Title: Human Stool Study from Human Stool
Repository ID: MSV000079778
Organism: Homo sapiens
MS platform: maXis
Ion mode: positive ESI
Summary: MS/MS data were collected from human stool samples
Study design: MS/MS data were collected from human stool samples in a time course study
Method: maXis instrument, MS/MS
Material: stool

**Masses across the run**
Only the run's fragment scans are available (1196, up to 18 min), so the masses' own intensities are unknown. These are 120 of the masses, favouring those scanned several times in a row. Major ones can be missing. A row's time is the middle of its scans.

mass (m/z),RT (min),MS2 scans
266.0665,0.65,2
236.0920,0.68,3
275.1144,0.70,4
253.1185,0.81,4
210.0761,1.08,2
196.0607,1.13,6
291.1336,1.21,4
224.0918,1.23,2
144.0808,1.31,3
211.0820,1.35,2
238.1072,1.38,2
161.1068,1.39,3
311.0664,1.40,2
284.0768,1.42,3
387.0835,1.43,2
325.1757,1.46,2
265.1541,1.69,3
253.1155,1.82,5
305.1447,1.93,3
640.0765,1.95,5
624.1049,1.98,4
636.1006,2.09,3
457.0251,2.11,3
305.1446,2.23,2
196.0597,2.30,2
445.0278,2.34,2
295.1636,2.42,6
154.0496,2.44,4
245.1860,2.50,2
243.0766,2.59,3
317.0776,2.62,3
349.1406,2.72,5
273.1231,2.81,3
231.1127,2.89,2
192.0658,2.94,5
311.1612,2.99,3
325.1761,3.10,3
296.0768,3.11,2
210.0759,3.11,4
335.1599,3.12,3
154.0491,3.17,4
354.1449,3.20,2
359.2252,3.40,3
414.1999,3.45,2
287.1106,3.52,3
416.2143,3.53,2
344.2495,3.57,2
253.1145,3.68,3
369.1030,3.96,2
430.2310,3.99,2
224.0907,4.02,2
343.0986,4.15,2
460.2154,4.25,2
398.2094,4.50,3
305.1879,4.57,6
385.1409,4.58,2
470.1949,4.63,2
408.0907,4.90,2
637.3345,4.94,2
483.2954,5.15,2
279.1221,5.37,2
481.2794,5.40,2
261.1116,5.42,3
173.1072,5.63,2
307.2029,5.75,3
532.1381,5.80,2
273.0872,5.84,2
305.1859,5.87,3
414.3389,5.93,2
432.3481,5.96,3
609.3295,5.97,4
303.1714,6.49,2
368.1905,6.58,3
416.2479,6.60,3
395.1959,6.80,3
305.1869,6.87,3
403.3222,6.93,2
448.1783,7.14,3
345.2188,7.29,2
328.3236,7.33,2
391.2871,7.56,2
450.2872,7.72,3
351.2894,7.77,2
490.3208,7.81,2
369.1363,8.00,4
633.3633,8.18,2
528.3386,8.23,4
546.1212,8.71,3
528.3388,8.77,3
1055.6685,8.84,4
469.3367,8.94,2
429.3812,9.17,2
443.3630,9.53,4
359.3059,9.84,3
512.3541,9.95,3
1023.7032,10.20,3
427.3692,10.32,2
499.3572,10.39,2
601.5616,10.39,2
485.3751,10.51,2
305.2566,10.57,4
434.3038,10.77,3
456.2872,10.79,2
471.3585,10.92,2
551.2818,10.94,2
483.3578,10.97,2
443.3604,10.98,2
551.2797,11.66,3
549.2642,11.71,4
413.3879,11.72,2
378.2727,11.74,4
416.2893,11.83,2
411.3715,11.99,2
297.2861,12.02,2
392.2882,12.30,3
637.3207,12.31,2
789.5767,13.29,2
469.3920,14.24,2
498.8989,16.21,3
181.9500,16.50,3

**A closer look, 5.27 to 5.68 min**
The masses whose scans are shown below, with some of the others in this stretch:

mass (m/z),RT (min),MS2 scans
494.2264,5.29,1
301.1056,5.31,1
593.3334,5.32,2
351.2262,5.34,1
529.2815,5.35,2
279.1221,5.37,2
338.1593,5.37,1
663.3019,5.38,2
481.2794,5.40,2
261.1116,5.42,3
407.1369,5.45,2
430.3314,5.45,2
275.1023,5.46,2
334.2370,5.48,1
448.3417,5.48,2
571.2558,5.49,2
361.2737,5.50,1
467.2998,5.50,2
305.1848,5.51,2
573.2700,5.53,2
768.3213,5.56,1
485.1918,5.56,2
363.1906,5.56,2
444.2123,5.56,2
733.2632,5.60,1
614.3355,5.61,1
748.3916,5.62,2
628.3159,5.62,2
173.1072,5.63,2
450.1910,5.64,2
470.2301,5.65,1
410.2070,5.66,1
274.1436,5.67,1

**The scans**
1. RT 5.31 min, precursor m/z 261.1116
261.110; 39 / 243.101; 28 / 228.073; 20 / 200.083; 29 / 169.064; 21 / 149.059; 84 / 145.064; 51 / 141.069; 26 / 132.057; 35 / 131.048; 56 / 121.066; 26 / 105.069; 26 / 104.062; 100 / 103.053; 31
Composition C15H17O4+; not identified further. A better scan would help confirm this. Estimated probability 0.98.
Peak formulas, by exact mass:
- m/z 261.110 precursor
- m/z 243.101 C15H15O3+ (loss of H2O)
- m/z 169.064 C12H9O+ (loss of C3H8O3)
- m/z 149.059 C9H9O2+
- m/z 145.064 C10H9O+
- m/z 141.069 C11H9+
- m/z 131.048 C9H7O+
- m/z 121.066 C8H9O+
- m/z 105.069 C8H9+
- m/z 103.053 C8H7+

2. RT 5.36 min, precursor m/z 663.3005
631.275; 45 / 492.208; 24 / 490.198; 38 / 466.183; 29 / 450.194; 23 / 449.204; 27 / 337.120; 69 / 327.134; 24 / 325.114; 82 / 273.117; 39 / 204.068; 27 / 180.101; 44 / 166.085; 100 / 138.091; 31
Tentative composition C35H43N4O9+. Estimated probability 0.54.
Structure candidates for C35H42N4O9 [M+H]+, most likely first:
- CC(=O)CCc1c(C2c3[nH]c(Cc4[nH]c(C=O)c(C)c4CCO)c(C)c3C(=O)C2C(=O)O)[nH]c(CC2NC(=O)C(C(O)CO)=C2C)c1C 0.33
- none of these 0.67
Peak formulas, by exact mass:
- m/z 631.275 C34H39N4O8+ (loss of CH4O)
- m/z 492.208 C27H30N3O6+
- m/z 450.194 C26H28NO6+
- m/z 325.114 C13H17N4O6+
- m/z 166.085 C9H12NO2+
- m/z 138.091 C8H12NO+

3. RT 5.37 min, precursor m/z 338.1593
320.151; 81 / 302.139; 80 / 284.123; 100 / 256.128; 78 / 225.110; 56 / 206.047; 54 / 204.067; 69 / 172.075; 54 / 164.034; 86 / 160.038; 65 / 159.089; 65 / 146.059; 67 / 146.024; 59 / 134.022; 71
Tentative composition C17H24NO6+. Estimated probability 0.57.
Peak formulas, by exact mass:
- m/z 320.151 C17H22NO5+ (loss of H2O)
- m/z 302.139 C17H20NO4+ (loss of 2 H2O)
- m/z 225.110 C12H17O4+
- m/z 206.047 C10H8NO4+
- m/z 204.067 C11H10NO3+
- m/z 172.075 C11H10NO+
- m/z 164.034 C8H6NO3+
- m/z 160.038 C9H6NO2+
- m/z 146.059 C9H8NO+

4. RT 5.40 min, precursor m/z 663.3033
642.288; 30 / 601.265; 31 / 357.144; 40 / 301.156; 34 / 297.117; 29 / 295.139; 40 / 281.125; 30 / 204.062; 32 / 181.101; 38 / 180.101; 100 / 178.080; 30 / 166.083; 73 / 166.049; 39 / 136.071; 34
Ion C35H43N4O9+, likely [M+H]+ of C35H42N4O9; structure open. A better scan would help confirm this. Estimated probability 0.79.
Structure candidates for C35H42N4O9 [M+H]+, most likely first:
- COC(=O)C1C(=O)c2c([nH]c(Cc3[nH]c(C=O)c(C)c3CCO)c2C)C1c1[nH]c(CC2NC(=O)C(CCO)=C2C)c(C)c1CCC(=O)O (in silico) 0.16
- none of these 0.84
Peak formulas, by exact mass:
- m/z 601.265 C33H37N4O7+ (loss of C2H6O2)
- m/z 204.062 C6H10N3O5+
- m/z 181.101 C14H13+
- m/z 166.083 C4H12N3O4+
- m/z 136.071 C3H10N3O3+

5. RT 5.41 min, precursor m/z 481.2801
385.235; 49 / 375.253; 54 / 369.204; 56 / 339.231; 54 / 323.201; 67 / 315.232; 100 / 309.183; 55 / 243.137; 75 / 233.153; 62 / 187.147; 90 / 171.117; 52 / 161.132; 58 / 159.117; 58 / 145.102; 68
Tentative composition C26H41O8+. Estimated probability 0.76.
Peak formulas, by exact mass:
- m/z 385.235 C24H33O4+
- m/z 375.253 C23H35O4+
- m/z 369.204 C23H29O4+
- m/z 339.231 C23H31O2+
- m/z 315.232 C21H31O2+
- m/z 243.137 C16H19O2+
- m/z 233.153 C15H21O2+
- m/z 187.147 C14H19+
- m/z 171.117 C13H15+
- m/z 161.132 C12H17+
- m/z 159.117 C12H15+
- m/z 145.102 C11H13+

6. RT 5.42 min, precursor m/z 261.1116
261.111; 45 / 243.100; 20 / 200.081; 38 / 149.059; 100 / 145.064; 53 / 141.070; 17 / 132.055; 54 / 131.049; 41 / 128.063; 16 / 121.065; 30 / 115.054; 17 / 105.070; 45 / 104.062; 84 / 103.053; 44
Composition C15H17O4+; not identified further. Estimated probability 1.00.
Peak formulas, by exact mass:
- m/z 261.111 precursor
- m/z 243.100 C15H15O3+ (loss of H2O)
- m/z 149.059 C9H9O2+
- m/z 145.064 C10H9O+
- m/z 141.070 C11H9+
- m/z 131.049 C9H7O+
- m/z 121.065 C8H9O+
- m/z 115.054 C9H7+
- m/z 105.070 C8H9+
- m/z 103.053 C8H7+

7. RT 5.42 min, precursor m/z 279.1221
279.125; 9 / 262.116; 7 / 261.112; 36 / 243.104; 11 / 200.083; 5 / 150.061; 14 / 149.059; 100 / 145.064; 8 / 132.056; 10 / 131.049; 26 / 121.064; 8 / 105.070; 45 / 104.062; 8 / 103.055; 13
Ion C15H19O5+, likely [M+H]+ of C15H18O5; structure open. Estimated probability 0.84.
Structure candidates for C15H18O5 [M+H]+, most likely first:
- CC(CC(=O)CC(C)c1ccc(C(=O)O)cc1)C(=O)O (in silico) 0.15
- none of these 0.85
Peak formulas, by exact mass:
- m/z 279.125 precursor
- m/z 261.112 C15H17O4+ (loss of H2O)
- m/z 243.104 C15H15O3+ (loss of 2 H2O)
- m/z 149.059 C9H9O2+
- m/z 145.064 C10H9O+
- m/z 131.049 C9H7O+
- m/z 121.064 C8H9O+
- m/z 105.070 C8H9+
- m/z 103.055 C8H7+

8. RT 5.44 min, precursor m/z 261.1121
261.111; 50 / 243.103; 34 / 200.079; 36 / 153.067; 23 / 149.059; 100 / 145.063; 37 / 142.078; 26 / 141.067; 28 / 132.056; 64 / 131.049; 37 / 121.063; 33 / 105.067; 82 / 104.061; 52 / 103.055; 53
Elutes with scan 7, and the two masses fit one molecule, C15H18O5, as [M+H]+ there and [M+H-H2O]+ here. That would make the ion C15H17O4+.
Peak formulas, by exact mass:
- m/z 261.111 precursor
- m/z 243.103 C15H15O3+ (loss of H2O)
- m/z 149.059 C9H9O2+
- m/z 145.063 C10H9O+
- m/z 131.049 C9H7O+
- m/z 121.063 C8H9O+
- m/z 103.055 C8H7+

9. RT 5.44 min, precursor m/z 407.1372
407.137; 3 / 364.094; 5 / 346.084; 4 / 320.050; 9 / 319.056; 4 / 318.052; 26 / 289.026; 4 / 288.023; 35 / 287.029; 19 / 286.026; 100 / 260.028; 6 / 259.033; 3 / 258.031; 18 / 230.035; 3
Best structure, with high confidence: Amlodipine metabolite M9, CCOC(=O)c1c(COCCN)nc(C)c(C(=O)OC)c1-c1ccccc1Cl (C20H23ClN2O5, [M+H]+). Some main peaks are unassigned, so the spectrum may be mixed.

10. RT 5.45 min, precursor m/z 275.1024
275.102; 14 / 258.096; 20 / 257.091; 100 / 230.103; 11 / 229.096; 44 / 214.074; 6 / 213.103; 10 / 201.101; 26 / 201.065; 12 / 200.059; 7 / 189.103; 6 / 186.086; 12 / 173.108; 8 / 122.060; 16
Ion C14H15N2O4+, likely [M+H]+ of C14H14N2O4; structure open. Estimated probability 0.93.
Peak formulas, by exact mass:
- m/z 275.102 precursor
- m/z 257.091 C14H13N2O3+ (loss of H2O)
- m/z 229.096 C13H13N2O2+ (loss of CH2O2)
- m/z 213.103 C13H13N2O+ (loss of CH2O3)
- m/z 201.101 C12H13N2O+ (loss of C2H2O3)
- m/z 201.065 C11H9N2O2+ (loss of C3H6O2)
- m/z 189.103 C11H13N2O+ (loss of C3H2O3)
- m/z 173.108 C11H13N2+
- m/z 122.060 C7H8NO+

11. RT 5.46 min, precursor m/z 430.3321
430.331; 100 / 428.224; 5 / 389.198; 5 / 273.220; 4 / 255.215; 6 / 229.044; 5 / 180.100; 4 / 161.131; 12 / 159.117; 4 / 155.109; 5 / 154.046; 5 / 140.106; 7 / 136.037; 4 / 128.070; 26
Tentative composition C27H44NO3+.

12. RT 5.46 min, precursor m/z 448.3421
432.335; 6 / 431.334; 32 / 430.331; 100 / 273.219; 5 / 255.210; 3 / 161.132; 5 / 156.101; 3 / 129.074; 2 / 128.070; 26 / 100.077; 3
Composition C27H46NO4+; not identified further. Estimated probability 1.00.
Peak formulas, by exact mass:
- m/z 430.331 C27H44NO3+ (loss of H2O)
- m/z 273.219 C19H29O+
- m/z 161.132 C12H17+
- m/z 128.070 C6H10NO2+

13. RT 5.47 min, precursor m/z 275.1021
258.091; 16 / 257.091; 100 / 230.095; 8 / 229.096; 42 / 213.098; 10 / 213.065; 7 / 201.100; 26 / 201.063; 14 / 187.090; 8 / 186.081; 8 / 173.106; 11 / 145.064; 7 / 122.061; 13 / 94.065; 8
Ion C14H15N2O4+, likely [M+H]+ of C14H14N2O4; structure open. Estimated probability 0.89.
Peak formulas, by exact mass:
- m/z 257.091 C14H13N2O3+ (loss of H2O)
- m/z 229.096 C13H13N2O2+ (loss of CH2O2)
- m/z 213.065 C12H9N2O2+ (loss of C2H6O2)
- m/z 173.106 C11H13N2+
- m/z 145.064 C10H9O+
- m/z 122.061 C7H8NO+
- m/z 94.065 C6H8N+

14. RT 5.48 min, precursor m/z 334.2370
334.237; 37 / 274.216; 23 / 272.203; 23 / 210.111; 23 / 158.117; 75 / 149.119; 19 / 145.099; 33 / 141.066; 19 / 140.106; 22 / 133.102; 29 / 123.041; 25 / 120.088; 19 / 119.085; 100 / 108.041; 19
Tentative composition C20H32NO3+. Some main peaks are unassigned, so the spectrum may be mixed.

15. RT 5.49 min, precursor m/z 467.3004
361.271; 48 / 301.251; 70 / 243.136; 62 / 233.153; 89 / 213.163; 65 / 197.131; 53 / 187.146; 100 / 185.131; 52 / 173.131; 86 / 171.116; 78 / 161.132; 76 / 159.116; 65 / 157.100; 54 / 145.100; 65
Tentative composition C26H43O7+. Estimated probability 0.59.
Peak formulas, by exact mass:
- m/z 361.271 C23H37O3+
- m/z 301.251 C21H33O+
- m/z 243.136 C16H19O2+
- m/z 233.153 C15H21O2+
- m/z 213.163 C16H21+
- m/z 197.131 C15H17+
- m/z 187.146 C14H19+
- m/z 185.131 C14H17+
- m/z 173.131 C13H17+
- m/z 171.116 C13H15+
- m/z 161.132 C12H17+
- m/z 159.116 C12H15+
- m/z 157.100 C12H13+
- m/z 145.100 C11H13+

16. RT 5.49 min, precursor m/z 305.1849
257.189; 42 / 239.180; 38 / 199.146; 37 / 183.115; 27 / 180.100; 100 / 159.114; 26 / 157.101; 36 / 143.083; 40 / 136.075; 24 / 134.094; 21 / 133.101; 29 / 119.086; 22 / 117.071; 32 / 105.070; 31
No annotation.

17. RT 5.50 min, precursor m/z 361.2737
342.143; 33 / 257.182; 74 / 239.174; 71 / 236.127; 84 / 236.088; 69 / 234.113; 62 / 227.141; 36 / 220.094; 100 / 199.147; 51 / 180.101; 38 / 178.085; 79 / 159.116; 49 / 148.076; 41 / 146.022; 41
Tentative composition C23H37O3+. Some main peaks are unassigned, so the spectrum may be mixed.

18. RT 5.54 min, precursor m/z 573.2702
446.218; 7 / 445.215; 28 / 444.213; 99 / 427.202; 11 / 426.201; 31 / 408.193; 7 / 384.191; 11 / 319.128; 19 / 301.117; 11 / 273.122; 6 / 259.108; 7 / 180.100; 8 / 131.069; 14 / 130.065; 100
Tentative composition C32H37N4O6+. Estimated probability 0.61.
Peak formulas, by exact mass:
- m/z 384.191 C21H26N3O4+
- m/z 319.128 C16H19N2O5+
- m/z 259.108 C14H15N2O3+
- m/z 130.065 C9H8N+

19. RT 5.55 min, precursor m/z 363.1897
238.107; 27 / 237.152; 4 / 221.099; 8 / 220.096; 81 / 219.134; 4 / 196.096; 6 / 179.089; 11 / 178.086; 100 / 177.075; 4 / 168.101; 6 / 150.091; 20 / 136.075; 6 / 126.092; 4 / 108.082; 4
Composition C19H27N2O5+; not identified further. Estimated probability 0.91.
Peak formulas, by exact mass:
- m/z 238.107 C12H16NO4+
- m/z 220.096 C12H14NO3+
- m/z 219.134 C9H19N2O4+
- m/z 196.096 C10H14NO3+
- m/z 178.086 C10H12NO2+
- m/z 168.101 C9H14NO2+
- m/z 150.091 C9H12NO+
- m/z 136.075 C8H10NO+
- m/z 126.092 C7H12NO+
- m/z 108.082 C7H10N+

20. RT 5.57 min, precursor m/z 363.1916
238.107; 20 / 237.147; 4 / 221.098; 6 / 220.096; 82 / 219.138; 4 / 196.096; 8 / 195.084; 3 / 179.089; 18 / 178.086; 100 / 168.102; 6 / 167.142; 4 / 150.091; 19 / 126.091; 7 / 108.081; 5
Composition C19H27N2O5+; not identified further. Estimated probability 0.91.
Peak formulas, by exact mass:
- m/z 238.107 C12H16NO4+
- m/z 220.096 C12H14NO3+
- m/z 196.096 C10H14NO3+
- m/z 178.086 C10H12NO2+
- m/z 168.102 C9H14NO2+
- m/z 150.091 C9H12NO+
- m/z 126.091 C7H12NO+
- m/z 108.081 C7H10N+

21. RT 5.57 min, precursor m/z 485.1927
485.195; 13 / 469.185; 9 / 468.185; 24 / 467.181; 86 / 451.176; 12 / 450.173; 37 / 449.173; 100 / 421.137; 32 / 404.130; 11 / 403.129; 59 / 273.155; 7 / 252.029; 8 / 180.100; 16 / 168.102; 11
Precursor loses H2O to 467.181, 2 H2O to 449.173. Tentative formulas, best first: C23H29ClF3N4O2+, score 0.15.

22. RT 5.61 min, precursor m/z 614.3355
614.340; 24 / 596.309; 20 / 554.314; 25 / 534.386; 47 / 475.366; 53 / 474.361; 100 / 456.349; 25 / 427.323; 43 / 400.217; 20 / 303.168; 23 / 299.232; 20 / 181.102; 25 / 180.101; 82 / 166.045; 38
Precursor loses C2H4O2 to 554.314.

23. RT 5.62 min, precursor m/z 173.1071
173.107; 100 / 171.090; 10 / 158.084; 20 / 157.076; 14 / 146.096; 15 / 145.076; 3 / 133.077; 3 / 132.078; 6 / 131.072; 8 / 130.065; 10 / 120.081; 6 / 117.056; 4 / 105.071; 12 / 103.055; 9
Composition C11H13N2+; not identified further. Estimated probability 0.99.
Peak formulas, by exact mass:
- m/z 173.107 precursor
- m/z 157.076 C10H9N2+ (loss of CH4)
- m/z 146.096 C10H12N+ (loss of HCN)
- m/z 145.076 C9H9N2+ (loss of C2H4)
- m/z 133.077 C8H9N2+ (loss of C3H4)
- m/z 130.065 C9H8N+ (loss of C2H5N)
- m/z 120.081 C8H10N+ (loss of C3H3N)
- m/z 105.071 C8H9+ (loss of C3H4N2)
- m/z 103.055 C8H7+ (loss of C3H6N2)

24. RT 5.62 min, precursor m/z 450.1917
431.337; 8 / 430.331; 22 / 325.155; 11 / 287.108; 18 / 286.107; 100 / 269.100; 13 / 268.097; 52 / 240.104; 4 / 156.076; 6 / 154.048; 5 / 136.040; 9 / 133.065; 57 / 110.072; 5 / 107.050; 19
Tentative composition C26H28NO6+. Estimated probability 0.76.
Peak formulas, by exact mass:
- m/z 286.107 C16H16NO4+
- m/z 268.097 C16H14NO3+
- m/z 240.104 C15H14NO2+
- m/z 136.040 C7H6NO2+
- m/z 133.065 C9H9O+
- m/z 107.050 C7H7O+

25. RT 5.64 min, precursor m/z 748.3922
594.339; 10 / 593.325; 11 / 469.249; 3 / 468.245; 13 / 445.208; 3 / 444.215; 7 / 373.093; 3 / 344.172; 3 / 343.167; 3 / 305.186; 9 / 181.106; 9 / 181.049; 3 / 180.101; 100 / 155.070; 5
Tentative formulas, best first: C39H58NO13+, score 0.10.

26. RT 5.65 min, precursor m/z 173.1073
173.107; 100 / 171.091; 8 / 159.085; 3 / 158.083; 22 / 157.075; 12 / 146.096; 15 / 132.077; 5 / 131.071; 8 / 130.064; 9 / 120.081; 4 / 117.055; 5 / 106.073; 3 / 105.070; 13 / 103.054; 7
Composition C11H13N2+; not identified further. Estimated probability 0.99.
Peak formulas, by exact mass:
- m/z 173.107 precursor
- m/z 157.075 C10H9N2+ (loss of CH4)
- m/z 146.096 C10H12N+ (loss of HCN)
- m/z 130.064 C9H8N+ (loss of C2H5N)
- m/z 120.081 C8H10N+ (loss of C3H3N)
- m/z 105.070 C8H9+ (loss of C3H4N2)
- m/z 103.054 C8H7+ (loss of C3H6N2)

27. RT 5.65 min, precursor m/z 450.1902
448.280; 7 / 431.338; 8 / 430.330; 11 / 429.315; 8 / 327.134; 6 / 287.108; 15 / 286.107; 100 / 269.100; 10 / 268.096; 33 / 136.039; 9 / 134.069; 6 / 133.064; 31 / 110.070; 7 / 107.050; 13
Tentative composition C26H28NO6+. Estimated probability 0.76.
Peak formulas, by exact mass:
- m/z 327.134 C23H19O2+
- m/z 286.107 C16H16NO4+
- m/z 268.096 C16H14NO3+
- m/z 136.039 C7H6NO2+
- m/z 133.064 C9H9O+
- m/z 107.050 C7H7O+

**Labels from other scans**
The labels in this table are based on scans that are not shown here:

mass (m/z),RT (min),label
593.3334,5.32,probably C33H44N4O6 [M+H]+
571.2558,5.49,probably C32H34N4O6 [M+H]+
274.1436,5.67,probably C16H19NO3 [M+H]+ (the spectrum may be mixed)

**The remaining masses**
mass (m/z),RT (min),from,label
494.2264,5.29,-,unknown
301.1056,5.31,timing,probably [M+Na]+ of the molecule that gives 279.1221 (C15H18O5)
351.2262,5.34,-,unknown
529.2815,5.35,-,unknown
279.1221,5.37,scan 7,probably C15H18O5 [M+H]+
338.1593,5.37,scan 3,tentatively C17H24NO6+
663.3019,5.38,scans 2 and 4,probably C35H42N4O9 [M+H]+
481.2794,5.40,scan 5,tentatively C26H41O8+
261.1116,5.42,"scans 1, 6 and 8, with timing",probably [M+H-H2O]+ of the molecule that gives 279.1221 (C15H18O5)
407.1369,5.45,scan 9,"likely Amlodipine metabolite M9, C20H23ClN2O5 [M+H]+ (the spectrum may be mixed)"
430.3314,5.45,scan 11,tentatively C27H44NO3+
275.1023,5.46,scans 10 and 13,probably C14H14N2O4 [M+H]+
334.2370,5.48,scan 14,tentatively C20H32NO3+ (the spectrum may be mixed)
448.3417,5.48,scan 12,C27H46NO4+
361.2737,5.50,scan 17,tentatively C23H37O3+ (the spectrum may be mixed)
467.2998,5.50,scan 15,tentatively C26H43O7+
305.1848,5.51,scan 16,unknown
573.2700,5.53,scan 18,tentatively C32H37N4O6+
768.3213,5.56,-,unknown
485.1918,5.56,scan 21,unknown
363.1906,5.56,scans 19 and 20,C19H27N2O5+
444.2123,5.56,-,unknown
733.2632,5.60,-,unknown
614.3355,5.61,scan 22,unknown
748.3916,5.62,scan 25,unknown
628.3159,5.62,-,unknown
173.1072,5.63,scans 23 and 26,C11H13N2+
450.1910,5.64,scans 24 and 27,tentatively C26H28NO6+
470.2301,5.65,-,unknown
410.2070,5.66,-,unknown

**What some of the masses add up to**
- At 5.37 min, 3 masses probably come from one molecule, C15H18O5: 279.1221 [M+H]+, 301.1056 [M+Na]+ and 261.1116 [M+H-H2O]+.